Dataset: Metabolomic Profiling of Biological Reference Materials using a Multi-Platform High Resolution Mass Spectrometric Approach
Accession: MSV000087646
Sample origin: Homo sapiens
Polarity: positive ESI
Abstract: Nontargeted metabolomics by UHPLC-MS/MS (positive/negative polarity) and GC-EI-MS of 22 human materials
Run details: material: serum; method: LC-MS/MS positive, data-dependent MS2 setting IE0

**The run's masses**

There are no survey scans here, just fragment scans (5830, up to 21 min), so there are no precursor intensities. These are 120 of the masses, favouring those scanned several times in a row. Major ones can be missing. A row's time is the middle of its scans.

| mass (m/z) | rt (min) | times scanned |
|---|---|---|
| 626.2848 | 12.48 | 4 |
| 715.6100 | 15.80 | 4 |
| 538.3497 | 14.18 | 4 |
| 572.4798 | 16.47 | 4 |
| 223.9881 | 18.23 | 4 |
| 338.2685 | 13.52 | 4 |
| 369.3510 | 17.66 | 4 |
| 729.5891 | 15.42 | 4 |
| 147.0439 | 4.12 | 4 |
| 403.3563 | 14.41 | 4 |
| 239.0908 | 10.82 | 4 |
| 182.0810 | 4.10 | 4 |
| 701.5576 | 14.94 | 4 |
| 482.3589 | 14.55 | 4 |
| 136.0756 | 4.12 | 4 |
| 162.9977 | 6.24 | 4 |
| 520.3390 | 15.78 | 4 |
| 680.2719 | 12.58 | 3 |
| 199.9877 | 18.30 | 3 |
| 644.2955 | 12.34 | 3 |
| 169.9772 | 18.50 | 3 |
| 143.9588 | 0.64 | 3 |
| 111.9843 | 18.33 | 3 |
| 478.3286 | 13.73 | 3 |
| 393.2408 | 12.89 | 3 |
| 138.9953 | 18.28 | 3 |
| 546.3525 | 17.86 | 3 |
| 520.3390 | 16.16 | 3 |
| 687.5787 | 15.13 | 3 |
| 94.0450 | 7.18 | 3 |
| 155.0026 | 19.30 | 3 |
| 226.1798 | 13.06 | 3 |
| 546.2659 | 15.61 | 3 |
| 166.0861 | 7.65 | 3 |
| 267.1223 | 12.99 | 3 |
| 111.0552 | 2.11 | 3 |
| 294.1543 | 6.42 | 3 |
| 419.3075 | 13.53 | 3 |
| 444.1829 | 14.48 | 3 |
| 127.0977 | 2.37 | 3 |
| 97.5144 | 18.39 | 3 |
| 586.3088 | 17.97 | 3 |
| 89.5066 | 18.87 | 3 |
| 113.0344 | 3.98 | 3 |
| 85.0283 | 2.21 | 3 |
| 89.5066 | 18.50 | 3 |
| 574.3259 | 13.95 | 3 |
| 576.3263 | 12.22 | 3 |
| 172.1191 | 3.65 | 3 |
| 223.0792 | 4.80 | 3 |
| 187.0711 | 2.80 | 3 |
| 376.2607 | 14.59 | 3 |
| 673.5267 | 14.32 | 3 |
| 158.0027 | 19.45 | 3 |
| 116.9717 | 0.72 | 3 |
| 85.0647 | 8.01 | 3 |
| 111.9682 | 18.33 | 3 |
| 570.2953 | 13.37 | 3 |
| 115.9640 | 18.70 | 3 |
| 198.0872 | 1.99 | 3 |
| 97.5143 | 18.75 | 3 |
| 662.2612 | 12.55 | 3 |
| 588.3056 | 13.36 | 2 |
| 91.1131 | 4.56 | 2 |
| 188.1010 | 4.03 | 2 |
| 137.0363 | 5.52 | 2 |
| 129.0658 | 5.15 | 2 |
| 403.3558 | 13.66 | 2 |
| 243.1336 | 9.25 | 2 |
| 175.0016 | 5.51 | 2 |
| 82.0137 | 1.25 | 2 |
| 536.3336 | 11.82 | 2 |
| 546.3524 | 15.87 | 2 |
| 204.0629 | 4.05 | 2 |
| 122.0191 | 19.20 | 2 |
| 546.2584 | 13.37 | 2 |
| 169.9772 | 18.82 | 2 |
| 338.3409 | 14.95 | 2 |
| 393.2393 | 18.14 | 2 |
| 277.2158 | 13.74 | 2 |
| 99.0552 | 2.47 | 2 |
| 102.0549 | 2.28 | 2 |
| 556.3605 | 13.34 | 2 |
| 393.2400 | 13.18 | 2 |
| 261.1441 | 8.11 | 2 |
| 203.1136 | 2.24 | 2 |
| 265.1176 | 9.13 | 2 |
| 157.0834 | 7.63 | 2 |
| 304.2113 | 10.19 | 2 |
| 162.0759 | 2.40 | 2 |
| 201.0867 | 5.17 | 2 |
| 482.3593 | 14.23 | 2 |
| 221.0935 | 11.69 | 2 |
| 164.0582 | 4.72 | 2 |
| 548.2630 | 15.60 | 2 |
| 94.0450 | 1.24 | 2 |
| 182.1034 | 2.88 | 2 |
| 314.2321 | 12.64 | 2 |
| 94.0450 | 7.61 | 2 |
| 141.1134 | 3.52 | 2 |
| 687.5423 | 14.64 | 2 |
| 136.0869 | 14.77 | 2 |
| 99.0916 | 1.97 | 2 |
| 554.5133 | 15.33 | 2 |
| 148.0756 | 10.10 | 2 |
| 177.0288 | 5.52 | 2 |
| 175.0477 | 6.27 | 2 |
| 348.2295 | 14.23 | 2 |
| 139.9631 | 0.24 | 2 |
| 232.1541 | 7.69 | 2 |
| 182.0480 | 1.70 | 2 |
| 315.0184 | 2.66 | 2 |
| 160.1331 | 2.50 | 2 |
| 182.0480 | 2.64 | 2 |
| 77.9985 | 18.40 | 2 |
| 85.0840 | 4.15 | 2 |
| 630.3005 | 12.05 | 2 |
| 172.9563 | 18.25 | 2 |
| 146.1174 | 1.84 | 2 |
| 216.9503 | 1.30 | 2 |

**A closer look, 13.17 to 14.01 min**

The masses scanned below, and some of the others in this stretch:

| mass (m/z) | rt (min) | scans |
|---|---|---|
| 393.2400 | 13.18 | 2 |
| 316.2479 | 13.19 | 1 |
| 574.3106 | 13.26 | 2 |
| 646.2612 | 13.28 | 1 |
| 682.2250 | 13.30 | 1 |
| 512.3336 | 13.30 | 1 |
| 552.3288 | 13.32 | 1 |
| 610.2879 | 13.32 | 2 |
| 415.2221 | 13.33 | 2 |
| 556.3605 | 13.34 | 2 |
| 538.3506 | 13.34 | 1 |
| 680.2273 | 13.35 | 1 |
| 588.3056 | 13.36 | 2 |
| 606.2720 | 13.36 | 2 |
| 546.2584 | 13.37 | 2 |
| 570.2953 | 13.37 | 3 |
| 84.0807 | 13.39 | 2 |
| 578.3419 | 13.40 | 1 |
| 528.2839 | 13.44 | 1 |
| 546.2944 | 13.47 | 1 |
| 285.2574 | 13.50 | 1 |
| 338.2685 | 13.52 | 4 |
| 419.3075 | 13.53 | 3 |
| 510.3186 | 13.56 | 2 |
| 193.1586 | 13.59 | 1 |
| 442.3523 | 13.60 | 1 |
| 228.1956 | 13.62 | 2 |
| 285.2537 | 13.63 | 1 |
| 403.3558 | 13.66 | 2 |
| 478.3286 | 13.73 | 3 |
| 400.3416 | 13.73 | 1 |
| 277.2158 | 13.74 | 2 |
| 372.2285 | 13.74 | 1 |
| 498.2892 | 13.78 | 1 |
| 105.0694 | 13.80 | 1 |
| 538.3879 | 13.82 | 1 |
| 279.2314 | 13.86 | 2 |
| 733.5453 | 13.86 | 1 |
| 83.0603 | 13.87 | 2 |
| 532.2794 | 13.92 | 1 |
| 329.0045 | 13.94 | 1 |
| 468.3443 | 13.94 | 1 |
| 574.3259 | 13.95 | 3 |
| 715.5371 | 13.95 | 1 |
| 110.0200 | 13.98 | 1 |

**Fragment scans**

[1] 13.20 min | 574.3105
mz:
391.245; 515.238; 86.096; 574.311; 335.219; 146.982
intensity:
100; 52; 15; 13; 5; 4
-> A weak lead: LPC 18:2;O2, C26H50NO9P, [M+Na]+. Confidence 0.66.
Peak formulas, by exact mass: m/z 86.096 C5H12N+; m/z 146.982 C2H5NaO4P+; m/z 335.219 C18H32NaO4+; m/z 391.245 C21H36NaO5+ (C5H14NO4P lost); m/z 515.238 C23H41NaO9P+ (C3H9N lost); m/z 574.311 C26H50NNaO9P+ (precursor)

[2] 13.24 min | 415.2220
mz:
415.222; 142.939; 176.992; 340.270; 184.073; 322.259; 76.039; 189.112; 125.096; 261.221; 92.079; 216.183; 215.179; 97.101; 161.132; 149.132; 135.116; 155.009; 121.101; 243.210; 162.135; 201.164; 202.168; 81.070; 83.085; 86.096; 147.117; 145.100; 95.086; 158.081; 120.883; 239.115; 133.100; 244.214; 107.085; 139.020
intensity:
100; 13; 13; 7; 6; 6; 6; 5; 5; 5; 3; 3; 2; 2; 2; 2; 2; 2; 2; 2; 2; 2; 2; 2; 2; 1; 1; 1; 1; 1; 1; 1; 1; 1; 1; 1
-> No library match. No formula scored well. Fragments with one fitting formula: 161.132 C12H17+, 158.081 C7H12NO3+, 147.117 C11H15+, 125.096 C8H13O+, 121.101 C9H13+, 107.085 C8H11+, 97.101 C7H13+, 95.086 C7H11+, 86.096 C5H12N+, 83.085 C6H11+, 81.070 C6H9+, 76.039 C2H6NO2+.

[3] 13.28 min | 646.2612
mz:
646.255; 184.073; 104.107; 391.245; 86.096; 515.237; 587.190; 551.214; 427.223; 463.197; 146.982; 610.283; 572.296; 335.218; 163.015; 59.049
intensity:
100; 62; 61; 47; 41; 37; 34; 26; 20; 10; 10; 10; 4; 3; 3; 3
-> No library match. No formula scored well. Fragments with one fitting formula: 104.107 C5H14NO+, 86.096 C5H12N+. Often a marker: 104.107 (choline); isomers are possible.

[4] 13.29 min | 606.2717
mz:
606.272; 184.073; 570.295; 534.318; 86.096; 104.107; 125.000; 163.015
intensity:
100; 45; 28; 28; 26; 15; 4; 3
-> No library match. No formula scored well. Mass differences fit HCl to 570.295. Fragments with one fitting formula: 104.107 C5H14NO+, 86.096 C5H12N+. Often a marker: 104.107 (choline); isomers are possible.

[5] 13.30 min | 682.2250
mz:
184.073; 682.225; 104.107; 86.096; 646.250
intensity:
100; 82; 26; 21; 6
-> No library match. No formula scored well. Fragments with one fitting formula: 104.107 C5H14NO+, 86.096 C5H12N+. Often a marker: 104.107 (choline); isomers are possible.

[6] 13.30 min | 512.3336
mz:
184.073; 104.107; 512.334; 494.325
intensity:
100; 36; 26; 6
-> A weak lead: LPC 16:0;O, C24H50NO8P, [M+H]+. Confidence 0.98.
Peak formulas, by exact mass: m/z 104.107 C5H14NO+; m/z 184.073 C5H15NO4P+; m/z 494.325 C24H49NO7P+ (H2O lost); m/z 512.334 C24H51NO8P+ (precursor)

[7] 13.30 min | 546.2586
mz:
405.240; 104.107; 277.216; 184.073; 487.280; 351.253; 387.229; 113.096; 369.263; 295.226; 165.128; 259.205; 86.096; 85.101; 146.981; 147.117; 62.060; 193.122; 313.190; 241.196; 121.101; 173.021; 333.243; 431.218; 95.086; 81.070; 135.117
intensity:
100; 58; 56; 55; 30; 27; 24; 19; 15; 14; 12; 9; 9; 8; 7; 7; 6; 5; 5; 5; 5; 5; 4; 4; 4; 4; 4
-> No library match. Ranked ion formulas (unconfirmed): C27H42NNaO7P+, score 0.13. Mass differences fit C2H8NO4P to 405.240. Fragments with one fitting formula: 165.128 C11H17O+, 147.117 C11H15+, 113.096 C7H13O+, 104.107 C5H14NO+, 86.096 C5H12N+, 85.101 C6H13+, 62.060 C2H8NO+. Often a marker: 104.107 (choline); isomers are possible.

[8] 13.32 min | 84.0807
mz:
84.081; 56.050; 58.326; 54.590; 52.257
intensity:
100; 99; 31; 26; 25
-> Ion C5H10N+, likely [M+H]+ of C5H9N; structure open. This scan alone may not settle the call. Confidence 0.90.
Chance of each structure for C5H9N [M+H]+: Pentanenitrile, CCCCC#N, p=0.31; 2-Methylbutyronitrile, CCC(C)C#N, p=0.06; 1-methyl-1-azaspiro[2.2]pentane, CN1CC12CC2, p=0.04; none of these, p=0.59
Peak formulas, by exact mass: m/z 56.050 C3H6N+ (C2H4 lost); m/z 84.081 C5H10N+ (precursor)

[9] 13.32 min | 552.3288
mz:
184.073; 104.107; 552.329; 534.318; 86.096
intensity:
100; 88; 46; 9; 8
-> Comes out with scan 1, and together they fit one molecule, C26H50NO9P, as [M+Na]+ there and [M+H]+ here. A weak lead: LPC 18:2;O2, C26H50NO9P, [M+H]+. Confidence 0.91.
Peak formulas, by exact mass: m/z 86.096 C5H12N+; m/z 104.107 C5H14NO+; m/z 184.073 C5H15NO4P+; m/z 534.318 C26H49NO8P+ (H2O lost); m/z 552.329 C26H51NO9P+ (precursor)

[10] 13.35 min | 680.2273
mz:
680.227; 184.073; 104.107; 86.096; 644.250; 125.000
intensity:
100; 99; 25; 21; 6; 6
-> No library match. No formula scored well. Fragments with one fitting formula: 104.107 C5H14NO+, 86.096 C5H12N+. Often a marker: 104.107 (choline); isomers are possible.

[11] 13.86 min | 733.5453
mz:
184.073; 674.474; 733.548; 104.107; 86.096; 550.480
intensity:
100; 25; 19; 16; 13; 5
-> Best ion formula, uncertain: C39H78N2O8P+. Confidence 0.60.
Peak formulas, by exact mass: m/z 86.096 C5H12N+; m/z 104.107 C5H14NO+; m/z 184.073 C5H15NO4P+; m/z 674.474 C36H69NO8P+ (C3H9N lost); m/z 733.548 C39H78N2O8P+ (precursor)

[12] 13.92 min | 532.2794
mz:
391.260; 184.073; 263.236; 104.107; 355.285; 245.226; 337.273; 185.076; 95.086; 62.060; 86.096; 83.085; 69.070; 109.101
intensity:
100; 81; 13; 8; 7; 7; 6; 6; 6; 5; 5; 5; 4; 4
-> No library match. No formula scored well. Mass differences fit C2H8NO4P to 391.260. Fragments with one fitting formula: 104.107 C5H14NO+, 95.086 C7H11+, 86.096 C5H12N+, 62.060 C2H8NO+.

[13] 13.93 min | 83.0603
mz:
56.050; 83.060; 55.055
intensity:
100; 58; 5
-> Ion C4H7N2+, likely [M+H]+ of C4H6N2; structure open. Confidence 0.92. Likely class: Azoles. This scan alone may not settle the call.
Chance of each structure for C4H6N2 [M+H]+: Fomepizole, Cc1cn[nH]c1, p=0.35; 1-Methylimidazole, Cn1ccnc1, p=0.07; 4-methylimidazole, Cc1cnc[nH]1, p=0.06; none of these, p=0.52
Peak formulas, by exact mass: m/z 56.050 C3H6N+ (HCN lost); m/z 83.060 C4H7N2+ (precursor)

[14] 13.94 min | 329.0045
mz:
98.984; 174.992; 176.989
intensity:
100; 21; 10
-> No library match. Ranked ion formulas (unconfirmed): C8H11Cl2N4O6+, score 0.12.

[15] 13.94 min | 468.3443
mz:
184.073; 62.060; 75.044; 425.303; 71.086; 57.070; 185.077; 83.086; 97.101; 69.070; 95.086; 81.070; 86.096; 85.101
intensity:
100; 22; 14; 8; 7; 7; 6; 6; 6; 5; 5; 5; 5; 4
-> Probably LPE O-18:0, C23H50NO6P, as [M+H]+. Confidence 0.83.
Peak formulas, by exact mass: m/z 57.070 C4H9+; m/z 62.060 C2H8NO+; m/z 69.070 C5H9+; m/z 71.086 C5H11+; m/z 75.044 C3H7O2+; m/z 81.070 C6H9+; m/z 83.086 C6H11+; m/z 85.101 C6H13+; m/z 86.096 C5H12N+; m/z 95.086 C7H11+; m/z 97.101 C7H13+; m/z 184.073 C5H15NO4P+; m/z 425.303 C21H46O6P+ (C2H5N lost)

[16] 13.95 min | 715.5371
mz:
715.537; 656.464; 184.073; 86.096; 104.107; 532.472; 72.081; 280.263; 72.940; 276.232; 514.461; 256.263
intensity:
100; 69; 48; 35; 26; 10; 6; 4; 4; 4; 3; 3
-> A weak lead: SM 34:3;O3, C39H75N2O7P, [M+H]+. Confidence 0.57.
Peak formulas, by exact mass: m/z 72.081 C4H10N+; m/z 86.096 C5H12N+; m/z 104.107 C5H14NO+; m/z 184.073 C5H15NO4P+; m/z 256.263 C16H34NO+; m/z 276.232 C18H30NO+; m/z 280.263 C18H34NO+; m/z 514.461 C34H60NO2+; m/z 532.472 C34H62NO3+ (C5H14NO4P lost); m/z 656.464 C36H67NO7P+ (C3H9N lost); m/z 715.537 C39H76N2O7P+ (precursor)

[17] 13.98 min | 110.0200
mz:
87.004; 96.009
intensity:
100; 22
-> Reads as inorganic or metal-containing ion. Confidence 0.92.

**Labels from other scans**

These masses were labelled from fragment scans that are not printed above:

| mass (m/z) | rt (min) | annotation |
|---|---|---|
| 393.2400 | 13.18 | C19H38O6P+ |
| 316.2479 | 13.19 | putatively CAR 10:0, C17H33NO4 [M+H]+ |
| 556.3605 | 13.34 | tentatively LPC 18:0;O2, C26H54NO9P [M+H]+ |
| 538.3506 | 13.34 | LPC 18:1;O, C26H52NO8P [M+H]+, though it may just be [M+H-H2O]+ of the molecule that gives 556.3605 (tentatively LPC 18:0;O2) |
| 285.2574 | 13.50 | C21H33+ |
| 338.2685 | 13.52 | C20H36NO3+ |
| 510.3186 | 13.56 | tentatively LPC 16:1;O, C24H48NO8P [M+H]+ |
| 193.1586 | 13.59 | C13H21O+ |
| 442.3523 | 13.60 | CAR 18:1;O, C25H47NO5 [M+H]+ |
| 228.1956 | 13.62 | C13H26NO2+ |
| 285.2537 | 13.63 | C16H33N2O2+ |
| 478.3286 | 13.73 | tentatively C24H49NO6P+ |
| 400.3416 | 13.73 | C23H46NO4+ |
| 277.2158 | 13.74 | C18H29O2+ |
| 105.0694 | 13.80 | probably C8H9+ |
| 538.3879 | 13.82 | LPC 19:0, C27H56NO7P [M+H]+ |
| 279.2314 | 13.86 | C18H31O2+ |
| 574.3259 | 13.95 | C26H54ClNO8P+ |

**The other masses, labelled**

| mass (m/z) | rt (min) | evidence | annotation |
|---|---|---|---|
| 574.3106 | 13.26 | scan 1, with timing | probably [M+Na]+ of the molecule that gives 552.3288 (tentatively LPC 18:2;O2) |
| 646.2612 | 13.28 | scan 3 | unassigned |
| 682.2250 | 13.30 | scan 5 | unassigned |
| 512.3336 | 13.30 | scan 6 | tentatively LPC 16:0;O, C24H50NO8P [M+H]+ |
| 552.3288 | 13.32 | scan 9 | tentatively LPC 18:2;O2, C26H50NO9P [M+H]+ |
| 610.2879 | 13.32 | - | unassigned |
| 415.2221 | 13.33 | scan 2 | unassigned |
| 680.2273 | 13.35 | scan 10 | unassigned |
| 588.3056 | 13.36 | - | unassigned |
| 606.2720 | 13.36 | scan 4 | unassigned |
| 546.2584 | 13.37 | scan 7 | unassigned |
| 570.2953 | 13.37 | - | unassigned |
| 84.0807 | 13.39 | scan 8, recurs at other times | probably C5H9N [M+H]+ (perhaps background, or a peak's tail) |
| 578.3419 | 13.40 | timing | probably [M+Na]+ of the molecule that gives 556.3605 (tentatively LPC 18:0;O2) |
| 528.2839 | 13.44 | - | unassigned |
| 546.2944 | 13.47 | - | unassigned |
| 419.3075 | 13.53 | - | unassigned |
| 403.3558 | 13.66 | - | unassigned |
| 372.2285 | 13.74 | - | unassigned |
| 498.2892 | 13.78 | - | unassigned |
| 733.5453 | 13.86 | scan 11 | tentatively C39H78N2O8P+ |
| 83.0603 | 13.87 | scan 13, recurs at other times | probably C4H6N2 [M+H]+ (perhaps background, or a peak's tail) |
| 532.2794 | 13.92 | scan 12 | unassigned |
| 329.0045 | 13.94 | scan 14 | unassigned |
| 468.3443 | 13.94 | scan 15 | likely LPE O-18:0, C23H50NO6P [M+H]+ |
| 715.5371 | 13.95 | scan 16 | tentatively SM 34:3;O3, C39H75N2O7P [M+H]+ |
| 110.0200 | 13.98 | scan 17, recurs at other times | probably an inorganic or metal-containing ion (perhaps background, or a peak's tail) |

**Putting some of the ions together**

- At 13.32 min, 2 masses probably come from one molecule, tentatively LPC 18:2;O2 (C26H50NO9P): 552.3288 [M+H]+ and 574.3106 [M+Na]+.
- At 13.34 min, 2 masses probably come from one molecule, tentatively LPC 18:0;O2 (C26H54NO9P): 556.3605 [M+H]+ and 578.3419 [M+Na]+.